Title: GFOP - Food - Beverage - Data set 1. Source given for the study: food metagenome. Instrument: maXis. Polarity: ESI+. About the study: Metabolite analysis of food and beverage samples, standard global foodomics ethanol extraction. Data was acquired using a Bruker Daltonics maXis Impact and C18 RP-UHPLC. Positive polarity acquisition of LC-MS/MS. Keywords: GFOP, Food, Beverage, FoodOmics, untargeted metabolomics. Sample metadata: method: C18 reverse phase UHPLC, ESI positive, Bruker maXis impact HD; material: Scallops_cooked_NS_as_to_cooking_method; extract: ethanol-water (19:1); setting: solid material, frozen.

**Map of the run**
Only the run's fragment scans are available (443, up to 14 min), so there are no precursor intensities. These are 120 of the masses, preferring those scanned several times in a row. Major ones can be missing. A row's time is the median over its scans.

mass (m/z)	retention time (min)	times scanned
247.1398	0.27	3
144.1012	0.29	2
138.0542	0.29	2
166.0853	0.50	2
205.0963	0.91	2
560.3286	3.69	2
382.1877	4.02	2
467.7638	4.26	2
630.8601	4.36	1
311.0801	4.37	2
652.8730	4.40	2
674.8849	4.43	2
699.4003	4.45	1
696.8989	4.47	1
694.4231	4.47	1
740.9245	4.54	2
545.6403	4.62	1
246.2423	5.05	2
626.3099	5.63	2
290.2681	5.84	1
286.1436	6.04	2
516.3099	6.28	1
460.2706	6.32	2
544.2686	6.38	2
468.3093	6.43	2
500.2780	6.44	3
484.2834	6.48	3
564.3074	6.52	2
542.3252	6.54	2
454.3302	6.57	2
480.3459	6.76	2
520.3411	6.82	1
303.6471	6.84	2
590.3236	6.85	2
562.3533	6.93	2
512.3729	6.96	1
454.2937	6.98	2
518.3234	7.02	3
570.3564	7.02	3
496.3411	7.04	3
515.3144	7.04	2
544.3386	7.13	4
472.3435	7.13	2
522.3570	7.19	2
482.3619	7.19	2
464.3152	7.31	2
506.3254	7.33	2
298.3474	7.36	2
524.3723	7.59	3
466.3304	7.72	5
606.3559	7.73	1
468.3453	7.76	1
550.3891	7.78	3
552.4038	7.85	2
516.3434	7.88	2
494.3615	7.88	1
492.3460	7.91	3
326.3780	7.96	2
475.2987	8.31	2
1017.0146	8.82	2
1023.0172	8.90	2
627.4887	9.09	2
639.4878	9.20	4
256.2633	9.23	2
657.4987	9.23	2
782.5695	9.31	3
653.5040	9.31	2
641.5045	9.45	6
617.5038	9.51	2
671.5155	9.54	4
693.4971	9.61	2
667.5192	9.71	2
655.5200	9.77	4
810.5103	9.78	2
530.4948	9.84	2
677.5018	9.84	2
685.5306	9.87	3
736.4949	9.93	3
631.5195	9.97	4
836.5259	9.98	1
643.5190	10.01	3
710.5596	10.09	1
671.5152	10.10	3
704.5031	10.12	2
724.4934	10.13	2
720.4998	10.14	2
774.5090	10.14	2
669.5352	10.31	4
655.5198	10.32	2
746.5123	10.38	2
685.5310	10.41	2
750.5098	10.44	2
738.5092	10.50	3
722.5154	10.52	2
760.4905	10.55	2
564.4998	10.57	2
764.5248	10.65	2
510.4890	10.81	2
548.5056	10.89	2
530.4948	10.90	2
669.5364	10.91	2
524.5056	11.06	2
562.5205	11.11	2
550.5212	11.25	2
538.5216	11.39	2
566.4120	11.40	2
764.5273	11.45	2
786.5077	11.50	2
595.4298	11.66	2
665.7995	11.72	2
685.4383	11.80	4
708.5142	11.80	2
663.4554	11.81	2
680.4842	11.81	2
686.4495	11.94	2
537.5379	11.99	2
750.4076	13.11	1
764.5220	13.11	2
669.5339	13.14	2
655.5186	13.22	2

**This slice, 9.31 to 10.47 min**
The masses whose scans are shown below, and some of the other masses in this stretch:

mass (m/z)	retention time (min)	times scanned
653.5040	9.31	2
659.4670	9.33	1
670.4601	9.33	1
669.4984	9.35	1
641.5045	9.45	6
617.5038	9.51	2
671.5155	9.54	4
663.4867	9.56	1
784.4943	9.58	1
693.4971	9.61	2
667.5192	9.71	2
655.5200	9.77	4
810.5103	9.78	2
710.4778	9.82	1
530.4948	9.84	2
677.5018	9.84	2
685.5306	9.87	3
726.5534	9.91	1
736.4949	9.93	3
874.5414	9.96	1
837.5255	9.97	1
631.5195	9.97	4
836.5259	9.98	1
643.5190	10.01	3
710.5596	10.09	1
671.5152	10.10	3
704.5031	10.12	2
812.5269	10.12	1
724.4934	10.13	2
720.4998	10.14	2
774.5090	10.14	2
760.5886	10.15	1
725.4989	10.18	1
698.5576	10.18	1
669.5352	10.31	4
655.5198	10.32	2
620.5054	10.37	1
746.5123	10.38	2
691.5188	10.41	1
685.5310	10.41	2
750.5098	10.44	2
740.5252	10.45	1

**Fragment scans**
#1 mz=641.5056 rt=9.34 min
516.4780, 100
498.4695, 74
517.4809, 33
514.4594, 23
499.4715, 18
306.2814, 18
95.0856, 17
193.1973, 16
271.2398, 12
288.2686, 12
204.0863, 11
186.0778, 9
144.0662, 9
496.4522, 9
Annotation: Low-mass fragments fit 95.0856 C7H11+.

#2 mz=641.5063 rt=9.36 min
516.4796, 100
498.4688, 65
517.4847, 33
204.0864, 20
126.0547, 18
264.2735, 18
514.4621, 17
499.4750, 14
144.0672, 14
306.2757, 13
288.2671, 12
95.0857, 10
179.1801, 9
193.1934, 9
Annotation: Low-mass fragments fit 126.0547 C6H8NO2+, 95.0857 C7H11+.

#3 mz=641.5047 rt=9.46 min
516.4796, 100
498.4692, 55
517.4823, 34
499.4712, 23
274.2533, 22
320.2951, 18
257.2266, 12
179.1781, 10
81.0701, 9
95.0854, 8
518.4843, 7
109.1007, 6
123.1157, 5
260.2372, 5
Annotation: Low-mass fragments fit 109.1007 C8H13+, 95.0854 C7H11+, 81.0701 C6H9+.

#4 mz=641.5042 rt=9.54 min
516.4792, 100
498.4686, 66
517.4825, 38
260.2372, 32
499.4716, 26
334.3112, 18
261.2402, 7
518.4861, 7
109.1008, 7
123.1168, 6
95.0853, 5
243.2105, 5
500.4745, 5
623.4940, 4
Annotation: Low-mass fragments fit 123.1168 C9H15+, 109.1008 C8H13+.

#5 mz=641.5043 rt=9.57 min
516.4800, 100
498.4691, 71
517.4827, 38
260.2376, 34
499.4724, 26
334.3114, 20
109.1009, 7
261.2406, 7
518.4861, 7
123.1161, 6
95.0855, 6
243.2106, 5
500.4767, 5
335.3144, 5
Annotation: Low-mass fragments fit 123.1161 C9H15+, 109.1009 C8H13+, 95.0855 C7H11+.

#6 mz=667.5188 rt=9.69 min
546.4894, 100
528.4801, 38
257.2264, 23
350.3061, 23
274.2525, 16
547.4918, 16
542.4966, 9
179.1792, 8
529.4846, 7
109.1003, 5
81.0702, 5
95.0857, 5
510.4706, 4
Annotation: Low-mass fragments fit 109.1003 C8H13+, 81.0702 C6H9+.

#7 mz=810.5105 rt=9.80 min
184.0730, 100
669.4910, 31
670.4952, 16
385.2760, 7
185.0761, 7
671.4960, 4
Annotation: Best ion formula, uncertain: C47H73NO8P+.
Peak assignments: 184.0730: C5H15NO4P+; 670.4952: C41H69NO4P+

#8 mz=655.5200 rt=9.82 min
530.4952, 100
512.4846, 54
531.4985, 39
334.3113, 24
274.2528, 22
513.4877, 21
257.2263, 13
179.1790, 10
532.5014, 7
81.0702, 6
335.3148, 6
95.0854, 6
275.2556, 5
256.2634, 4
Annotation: Low-mass fragments fit 95.0854 C7H11+, 81.0702 C6H9+.

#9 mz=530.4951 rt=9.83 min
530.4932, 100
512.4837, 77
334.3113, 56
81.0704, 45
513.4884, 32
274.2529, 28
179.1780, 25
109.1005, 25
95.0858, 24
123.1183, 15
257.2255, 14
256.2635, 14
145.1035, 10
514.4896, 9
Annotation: Low-mass fragments fit 109.1005 C8H13+, 95.0858 C7H11+, 81.0704 C6H9+.

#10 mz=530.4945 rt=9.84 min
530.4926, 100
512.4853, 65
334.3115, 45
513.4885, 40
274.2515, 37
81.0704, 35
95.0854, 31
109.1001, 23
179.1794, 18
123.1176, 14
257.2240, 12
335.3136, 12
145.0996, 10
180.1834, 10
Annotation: Low-mass fragments fit 109.1001 C8H13+, 95.0854 C7H11+.

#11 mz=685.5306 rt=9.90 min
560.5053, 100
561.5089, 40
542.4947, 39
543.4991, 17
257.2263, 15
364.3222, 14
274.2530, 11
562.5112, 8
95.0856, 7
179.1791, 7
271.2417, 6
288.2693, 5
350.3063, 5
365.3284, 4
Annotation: Best ion formula, uncertain: C38H74N2O6P+. This scan alone may not settle the call.
Peak assignments: 95.0856: C7H11+; 179.1791: C13H23+; 257.2263: C19H29+; 271.2417: C20H31+; 274.2530: C19H32N+

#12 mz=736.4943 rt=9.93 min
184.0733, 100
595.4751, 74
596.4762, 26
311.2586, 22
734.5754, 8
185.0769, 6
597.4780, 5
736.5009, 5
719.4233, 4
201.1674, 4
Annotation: Composition C41H71NO8P+; not identified further. Likely class: Glycerophospholipids. This scan alone may not settle the call.
Peak assignments: 184.0733: C5H15NO4P+; 311.2586: C22H33N+•

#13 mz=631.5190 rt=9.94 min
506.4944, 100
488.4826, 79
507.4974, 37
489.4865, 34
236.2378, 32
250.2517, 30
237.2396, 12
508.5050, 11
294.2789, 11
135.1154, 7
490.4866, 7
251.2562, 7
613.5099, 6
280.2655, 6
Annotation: Ranked ion formulas (unconfirmed): C35H72N2O5P+ 0.19.

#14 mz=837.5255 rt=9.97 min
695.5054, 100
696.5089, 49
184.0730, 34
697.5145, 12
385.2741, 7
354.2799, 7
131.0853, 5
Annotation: Best ion formula, uncertain: C49H75NO8P+. What was isolated is the M+1 isotope of that ion.

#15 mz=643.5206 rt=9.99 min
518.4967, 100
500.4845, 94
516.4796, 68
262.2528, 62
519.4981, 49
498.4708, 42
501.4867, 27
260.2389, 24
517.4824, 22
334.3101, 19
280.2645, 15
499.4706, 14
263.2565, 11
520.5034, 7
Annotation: Tentatively CCCCCCCCCC=CCCC=CC(O)C(COP(=O)(O)CCN)NC(=O)CCCCCCCCCCCCCCC or a related isomer (C36H71N2O5P, [M+H]+). Likely class: Sphingolipids.
Possible structures for C36H71N2O5P [M+H]+ (probability): CCCCCCCCCC=CCCC=CC(O)C(COP(=O)(O)CCN)NC(=O)CCCCCCCCCCCCCCC (0.44); something else (0.56)
Peak assignments: 262.2528: C18H32N+; 334.3101: C22H40NO+

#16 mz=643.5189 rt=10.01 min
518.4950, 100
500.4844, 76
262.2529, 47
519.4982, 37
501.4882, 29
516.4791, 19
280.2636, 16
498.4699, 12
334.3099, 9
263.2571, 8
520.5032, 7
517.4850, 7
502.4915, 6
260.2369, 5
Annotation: Tentatively CCCCCCCCCC=CCCC=CC(O)C(COP(=O)(O)CCN)NC(=O)CCCCCCCCCCCCCCC or a related isomer (C36H71N2O5P, [M+H]+).
Possible structures for C36H71N2O5P [M+H]+ (probability): CCCCCCCCCC=CCCC=CC(O)C(COP(=O)(O)CCN)NC(=O)CCCCCCCCCCCCCCC (0.44); something else (0.56)
Peak assignments: 260.2369: C18H30N+; 262.2529: C18H32N+; 280.2636: C18H34NO+; 334.3099: C22H40NO+

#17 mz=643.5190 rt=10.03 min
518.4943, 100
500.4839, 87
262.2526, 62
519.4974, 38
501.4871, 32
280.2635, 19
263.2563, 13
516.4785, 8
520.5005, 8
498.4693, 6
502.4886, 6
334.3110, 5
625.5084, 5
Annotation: Tentatively CCCCCCCCCC=CCCC=CC(O)C(COP(=O)(O)CCN)NC(=O)CCCCCCCCCCCCCCC or a related isomer (C36H71N2O5P, [M+H]+). Likely class: Sphingolipids.
Possible structures for C36H71N2O5P [M+H]+ (probability): CCCCCCCCCC=CCCC=CC(O)C(COP(=O)(O)CCN)NC(=O)CCCCCCCCCCCCCCC (0.44); something else (0.56)
Peak assignments: 262.2526: C18H32N+; 280.2635: C18H34NO+

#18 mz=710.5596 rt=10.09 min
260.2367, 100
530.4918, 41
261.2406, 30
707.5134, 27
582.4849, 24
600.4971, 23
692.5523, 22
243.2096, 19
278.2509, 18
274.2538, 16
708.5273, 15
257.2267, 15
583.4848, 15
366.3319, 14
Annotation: Likely the lipid HexCer 35:3;O2 (C41H75NO8, [M+H]+).
Peak assignments: 243.2096: C18H27+; 257.2267: C19H29+; 260.2367: C18H30N+; 530.4918: C35H64NO2+; 582.4849: C38H64NO3+; 600.4971: C38H66NO4+

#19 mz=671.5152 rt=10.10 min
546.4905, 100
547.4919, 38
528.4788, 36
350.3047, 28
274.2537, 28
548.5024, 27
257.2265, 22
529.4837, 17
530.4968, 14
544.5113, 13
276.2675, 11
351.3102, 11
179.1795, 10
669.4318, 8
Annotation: No confident match or formula.

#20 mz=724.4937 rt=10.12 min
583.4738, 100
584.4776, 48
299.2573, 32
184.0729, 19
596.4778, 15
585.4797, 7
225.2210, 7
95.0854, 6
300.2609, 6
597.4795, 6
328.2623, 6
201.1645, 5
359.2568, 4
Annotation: Composition C40H71NO8P+; not identified further. Likely class: Glycerophospholipids.
Peak assignments: 95.0854: C7H11+; 184.0729: C5H15NO4P+; 225.2210: C15H29O+; 299.2573: C18H35O3+; 328.2623: C22H34NO+; 359.2568: C23H35O3+; 596.4778: C35H67NO4P+

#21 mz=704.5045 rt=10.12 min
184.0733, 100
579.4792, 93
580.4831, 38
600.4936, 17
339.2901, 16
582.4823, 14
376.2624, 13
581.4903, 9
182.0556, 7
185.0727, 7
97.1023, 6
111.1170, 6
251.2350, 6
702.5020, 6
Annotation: Low-mass fragments fit 111.1170 C8H15+.

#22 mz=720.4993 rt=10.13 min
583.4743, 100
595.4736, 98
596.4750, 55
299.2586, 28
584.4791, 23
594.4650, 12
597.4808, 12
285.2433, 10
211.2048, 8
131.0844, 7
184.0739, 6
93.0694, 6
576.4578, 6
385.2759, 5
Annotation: Best ion formula, uncertain: C41H71NO7P+.

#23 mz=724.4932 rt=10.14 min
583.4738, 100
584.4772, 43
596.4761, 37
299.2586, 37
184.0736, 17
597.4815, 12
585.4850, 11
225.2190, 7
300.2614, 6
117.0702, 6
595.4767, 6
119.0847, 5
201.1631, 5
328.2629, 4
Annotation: Composition C40H71NO8P+; not identified further.

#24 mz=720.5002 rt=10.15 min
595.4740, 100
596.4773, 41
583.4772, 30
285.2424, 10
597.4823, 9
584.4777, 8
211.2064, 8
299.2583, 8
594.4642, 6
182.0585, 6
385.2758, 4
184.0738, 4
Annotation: Best ion formula, uncertain: C41H71NO7P+.

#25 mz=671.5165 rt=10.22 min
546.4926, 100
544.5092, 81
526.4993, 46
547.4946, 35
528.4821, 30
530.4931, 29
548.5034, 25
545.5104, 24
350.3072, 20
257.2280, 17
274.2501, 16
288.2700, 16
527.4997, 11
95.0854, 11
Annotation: Mass differences fit C2H8NO4P to 530.4931. Low-mass fragments fit 95.0854 C7H11+.

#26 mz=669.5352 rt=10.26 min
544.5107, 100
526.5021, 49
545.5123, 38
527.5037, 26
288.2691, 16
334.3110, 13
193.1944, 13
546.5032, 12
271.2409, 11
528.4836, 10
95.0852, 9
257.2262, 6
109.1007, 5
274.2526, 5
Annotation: Low-mass fragments fit 109.1007 C8H13+, 95.0852 C7H11+.

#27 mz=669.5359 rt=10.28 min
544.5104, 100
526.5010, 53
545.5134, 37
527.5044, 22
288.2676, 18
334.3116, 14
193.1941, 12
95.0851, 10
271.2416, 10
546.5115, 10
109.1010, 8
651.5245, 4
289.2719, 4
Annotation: Low-mass fragments fit 109.1010 C8H13+, 95.0851 C7H11+.

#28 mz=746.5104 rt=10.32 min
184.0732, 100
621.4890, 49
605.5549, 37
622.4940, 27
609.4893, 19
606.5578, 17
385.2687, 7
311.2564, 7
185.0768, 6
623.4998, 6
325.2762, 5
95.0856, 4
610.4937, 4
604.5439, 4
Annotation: Best ion formula, uncertain: C43H73NO7P+. Likely class: Glycerophospholipids. This scan alone may not settle the call.
Peak assignments: 95.0856: C7H11+; 184.0732: C5H15NO4P+; 311.2564: C19H35O3+; 385.2687: C18H42O6P+; 604.5439: C42H70NO+; 622.4940: C37H69NO4P+

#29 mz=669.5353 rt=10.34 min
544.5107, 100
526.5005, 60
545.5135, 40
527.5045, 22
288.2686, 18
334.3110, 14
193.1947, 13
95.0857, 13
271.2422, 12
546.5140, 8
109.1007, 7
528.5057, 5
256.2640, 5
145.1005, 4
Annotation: Low-mass fragments fit 109.1007 C8H13+, 95.0857 C7H11+.

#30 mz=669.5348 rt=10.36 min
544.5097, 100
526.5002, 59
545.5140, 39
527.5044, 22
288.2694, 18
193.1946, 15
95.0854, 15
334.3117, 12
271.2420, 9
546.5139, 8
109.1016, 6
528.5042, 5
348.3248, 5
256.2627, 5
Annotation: Low-mass fragments fit 109.1016 C8H13+, 95.0854 C7H11+.

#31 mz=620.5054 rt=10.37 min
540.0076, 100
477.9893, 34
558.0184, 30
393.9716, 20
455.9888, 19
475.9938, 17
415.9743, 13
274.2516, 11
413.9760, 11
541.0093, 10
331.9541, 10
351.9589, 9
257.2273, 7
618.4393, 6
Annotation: Reads as inorganic or metal-containing ion.

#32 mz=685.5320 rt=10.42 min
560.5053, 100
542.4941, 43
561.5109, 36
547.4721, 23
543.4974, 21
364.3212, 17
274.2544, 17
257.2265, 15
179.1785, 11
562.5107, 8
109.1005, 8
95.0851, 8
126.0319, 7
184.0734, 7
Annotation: Low-mass fragments fit 109.1005 C8H13+, 95.0851 C7H11+.

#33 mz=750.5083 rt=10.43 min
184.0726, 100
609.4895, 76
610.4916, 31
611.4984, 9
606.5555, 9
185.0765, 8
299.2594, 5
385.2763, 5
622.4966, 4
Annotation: Composition C42H73NO8P+; not identified further.

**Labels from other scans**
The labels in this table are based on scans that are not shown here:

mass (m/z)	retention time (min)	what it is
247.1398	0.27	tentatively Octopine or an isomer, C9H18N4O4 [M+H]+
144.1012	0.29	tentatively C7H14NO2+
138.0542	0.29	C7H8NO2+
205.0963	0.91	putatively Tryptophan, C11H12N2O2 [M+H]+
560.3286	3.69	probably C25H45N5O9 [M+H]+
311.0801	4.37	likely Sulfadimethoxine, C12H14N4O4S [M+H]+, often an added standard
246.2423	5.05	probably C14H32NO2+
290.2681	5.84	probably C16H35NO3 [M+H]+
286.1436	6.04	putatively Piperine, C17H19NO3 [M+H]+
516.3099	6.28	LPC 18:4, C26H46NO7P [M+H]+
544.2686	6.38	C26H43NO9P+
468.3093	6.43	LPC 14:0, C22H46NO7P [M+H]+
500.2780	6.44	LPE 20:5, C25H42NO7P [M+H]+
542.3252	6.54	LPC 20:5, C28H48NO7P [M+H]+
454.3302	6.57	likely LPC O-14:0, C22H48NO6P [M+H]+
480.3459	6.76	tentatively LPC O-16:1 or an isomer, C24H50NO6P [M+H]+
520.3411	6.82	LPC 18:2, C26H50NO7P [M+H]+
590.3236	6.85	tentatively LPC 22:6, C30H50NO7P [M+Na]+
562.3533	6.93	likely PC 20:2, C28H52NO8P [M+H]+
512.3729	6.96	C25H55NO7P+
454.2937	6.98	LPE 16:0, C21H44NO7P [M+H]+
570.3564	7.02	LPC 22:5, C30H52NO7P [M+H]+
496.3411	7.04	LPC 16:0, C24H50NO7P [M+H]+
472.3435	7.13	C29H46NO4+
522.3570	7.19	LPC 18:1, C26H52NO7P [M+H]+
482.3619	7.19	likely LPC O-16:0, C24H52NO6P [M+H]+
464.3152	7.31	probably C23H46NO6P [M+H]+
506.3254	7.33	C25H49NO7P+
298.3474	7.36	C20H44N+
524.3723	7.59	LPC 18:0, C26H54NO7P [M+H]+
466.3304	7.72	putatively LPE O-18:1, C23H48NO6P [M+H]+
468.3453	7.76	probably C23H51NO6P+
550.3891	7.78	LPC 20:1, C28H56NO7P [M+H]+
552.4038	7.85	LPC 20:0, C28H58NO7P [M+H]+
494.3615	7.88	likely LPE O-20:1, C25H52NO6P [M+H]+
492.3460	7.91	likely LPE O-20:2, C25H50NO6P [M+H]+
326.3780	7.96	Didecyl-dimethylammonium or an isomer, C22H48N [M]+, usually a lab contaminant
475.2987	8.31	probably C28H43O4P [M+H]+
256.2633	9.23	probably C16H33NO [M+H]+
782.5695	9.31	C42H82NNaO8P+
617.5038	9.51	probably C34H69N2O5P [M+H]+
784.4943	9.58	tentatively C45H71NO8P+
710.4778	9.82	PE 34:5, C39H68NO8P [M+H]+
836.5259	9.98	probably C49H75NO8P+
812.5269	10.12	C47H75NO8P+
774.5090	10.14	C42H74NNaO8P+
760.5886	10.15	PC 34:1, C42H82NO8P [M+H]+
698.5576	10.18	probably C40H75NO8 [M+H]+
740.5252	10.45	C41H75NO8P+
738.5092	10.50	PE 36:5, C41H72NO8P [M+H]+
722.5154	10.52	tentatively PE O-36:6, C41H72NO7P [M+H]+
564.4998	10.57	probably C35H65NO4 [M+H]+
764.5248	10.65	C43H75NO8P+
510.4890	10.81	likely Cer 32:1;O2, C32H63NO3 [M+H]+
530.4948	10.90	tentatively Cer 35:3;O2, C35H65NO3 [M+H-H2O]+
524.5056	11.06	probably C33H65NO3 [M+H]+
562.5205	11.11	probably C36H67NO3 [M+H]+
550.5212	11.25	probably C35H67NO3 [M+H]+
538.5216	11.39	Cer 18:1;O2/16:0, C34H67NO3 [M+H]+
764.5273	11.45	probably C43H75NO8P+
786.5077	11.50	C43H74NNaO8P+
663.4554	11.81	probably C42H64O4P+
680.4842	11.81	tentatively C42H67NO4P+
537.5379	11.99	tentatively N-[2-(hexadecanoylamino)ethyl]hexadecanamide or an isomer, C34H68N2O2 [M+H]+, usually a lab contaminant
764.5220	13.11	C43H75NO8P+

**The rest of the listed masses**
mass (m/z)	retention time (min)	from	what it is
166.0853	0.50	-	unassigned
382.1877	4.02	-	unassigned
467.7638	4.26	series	likely a PEG-type polymer or detergent, in a series 44.026 Da apart in neutral mass
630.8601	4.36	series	likely a PEG-type polymer or detergent, in a series 44.026 Da apart in neutral mass
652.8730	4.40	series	likely a PEG-type polymer or detergent, in a series 44.026 Da apart in neutral mass
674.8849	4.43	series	likely a PEG-type polymer or detergent, in a series 44.026 Da apart in neutral mass
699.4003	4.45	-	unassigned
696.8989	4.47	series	likely a PEG-type polymer or detergent, in a series 44.026 Da apart in neutral mass
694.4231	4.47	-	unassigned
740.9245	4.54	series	likely a PEG-type polymer or detergent, in a series 44.026 Da apart in neutral mass
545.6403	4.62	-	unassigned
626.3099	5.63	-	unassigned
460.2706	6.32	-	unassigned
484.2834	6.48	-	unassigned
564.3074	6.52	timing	probably [M+Na]+ of the molecule that gives 542.3252 (LPC 20:5)
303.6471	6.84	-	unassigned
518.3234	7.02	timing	probably [M+Na]+ of the molecule that gives 496.3411 (LPC 16:0)
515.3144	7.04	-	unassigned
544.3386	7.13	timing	probably [M+Na]+ of the molecule that gives 522.3570 (LPC 18:1)
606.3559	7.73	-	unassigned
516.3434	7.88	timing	probably [M+Na]+ of the molecule that gives 494.3615 (likely LPE O-20:1)
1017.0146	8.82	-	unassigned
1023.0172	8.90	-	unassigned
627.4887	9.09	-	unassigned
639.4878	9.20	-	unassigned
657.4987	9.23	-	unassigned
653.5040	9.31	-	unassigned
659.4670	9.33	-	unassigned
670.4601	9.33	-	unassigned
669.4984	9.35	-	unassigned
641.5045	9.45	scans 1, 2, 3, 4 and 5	unassigned
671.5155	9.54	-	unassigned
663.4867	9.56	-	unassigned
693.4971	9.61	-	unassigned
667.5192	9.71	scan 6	unassigned
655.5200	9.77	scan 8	unassigned
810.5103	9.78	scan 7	tentatively C47H73NO8P+
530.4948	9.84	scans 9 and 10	unassigned
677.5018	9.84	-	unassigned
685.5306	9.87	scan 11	tentatively C38H74N2O6P+
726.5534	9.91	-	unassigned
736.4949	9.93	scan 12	probably C41H71NO8P+
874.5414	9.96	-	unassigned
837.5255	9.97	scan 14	perhaps an isotope peak of C49H75NO8P+
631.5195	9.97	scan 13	unassigned
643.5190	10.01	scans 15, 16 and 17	tentatively CCCCCCCCCC=CCCC=CC(O)C(COP(=O)(O)CCN)NC(=O)CCCCCCCCCCCCCCC or an isomer, C36H71N2O5P [M+H]+
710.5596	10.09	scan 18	likely HexCer 35:3;O2, C41H75NO8 [M+H]+
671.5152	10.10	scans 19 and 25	unassigned
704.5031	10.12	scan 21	unassigned
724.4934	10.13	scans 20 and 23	C40H71NO8P+
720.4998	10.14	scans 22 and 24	tentatively C41H71NO7P+
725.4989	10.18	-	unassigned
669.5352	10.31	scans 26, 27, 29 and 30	unassigned
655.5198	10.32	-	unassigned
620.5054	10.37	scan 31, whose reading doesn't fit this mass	unassigned
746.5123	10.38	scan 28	tentatively C43H73NO7P+
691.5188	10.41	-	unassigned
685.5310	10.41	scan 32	unassigned
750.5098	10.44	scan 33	probably C42H73NO8P+
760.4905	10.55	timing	probably [M+Na]+ of the molecule that gives 738.5092 (PE 36:5)
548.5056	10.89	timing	probably [M+H]+ of the molecule that gives 530.4948 (tentatively Cer 35:3;O2)
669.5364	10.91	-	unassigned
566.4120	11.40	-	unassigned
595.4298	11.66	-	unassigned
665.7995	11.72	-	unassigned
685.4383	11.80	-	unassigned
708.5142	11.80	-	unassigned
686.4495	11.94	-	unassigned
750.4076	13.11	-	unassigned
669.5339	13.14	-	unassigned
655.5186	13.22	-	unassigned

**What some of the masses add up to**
- At 6.54 min, 2 masses probably come from one molecule, LPC 20:5 (C28H48NO7P): 542.3252 [M+H]+ and 564.3074 [M+Na]+.
- At 7.04 min, 2 masses probably come from one molecule, LPC 16:0 (C24H50NO7P): 496.3411 [M+H]+ and 518.3234 [M+Na]+.
- At 7.19 min, 2 masses probably come from one molecule, LPC 18:1 (C26H52NO7P): 522.3570 [M+H]+ and 544.3386 [M+Na]+.
- At 7.88 min, 2 masses probably come from one molecule, likely LPE O-20:1 (C25H52NO6P): 494.3615 [M+H]+ and 516.3434 [M+Na]+.
- At 10.50 min, 2 masses probably come from one molecule, PE 36:5 (C41H72NO8P): 738.5092 [M+H]+ and 760.4905 [M+Na]+.
- At 10.90 min, 2 masses probably come from one molecule, tentatively Cer 35:3;O2 (C35H65NO3): 530.4948 [M+H-H2O]+ and 548.5056 [M+H]+.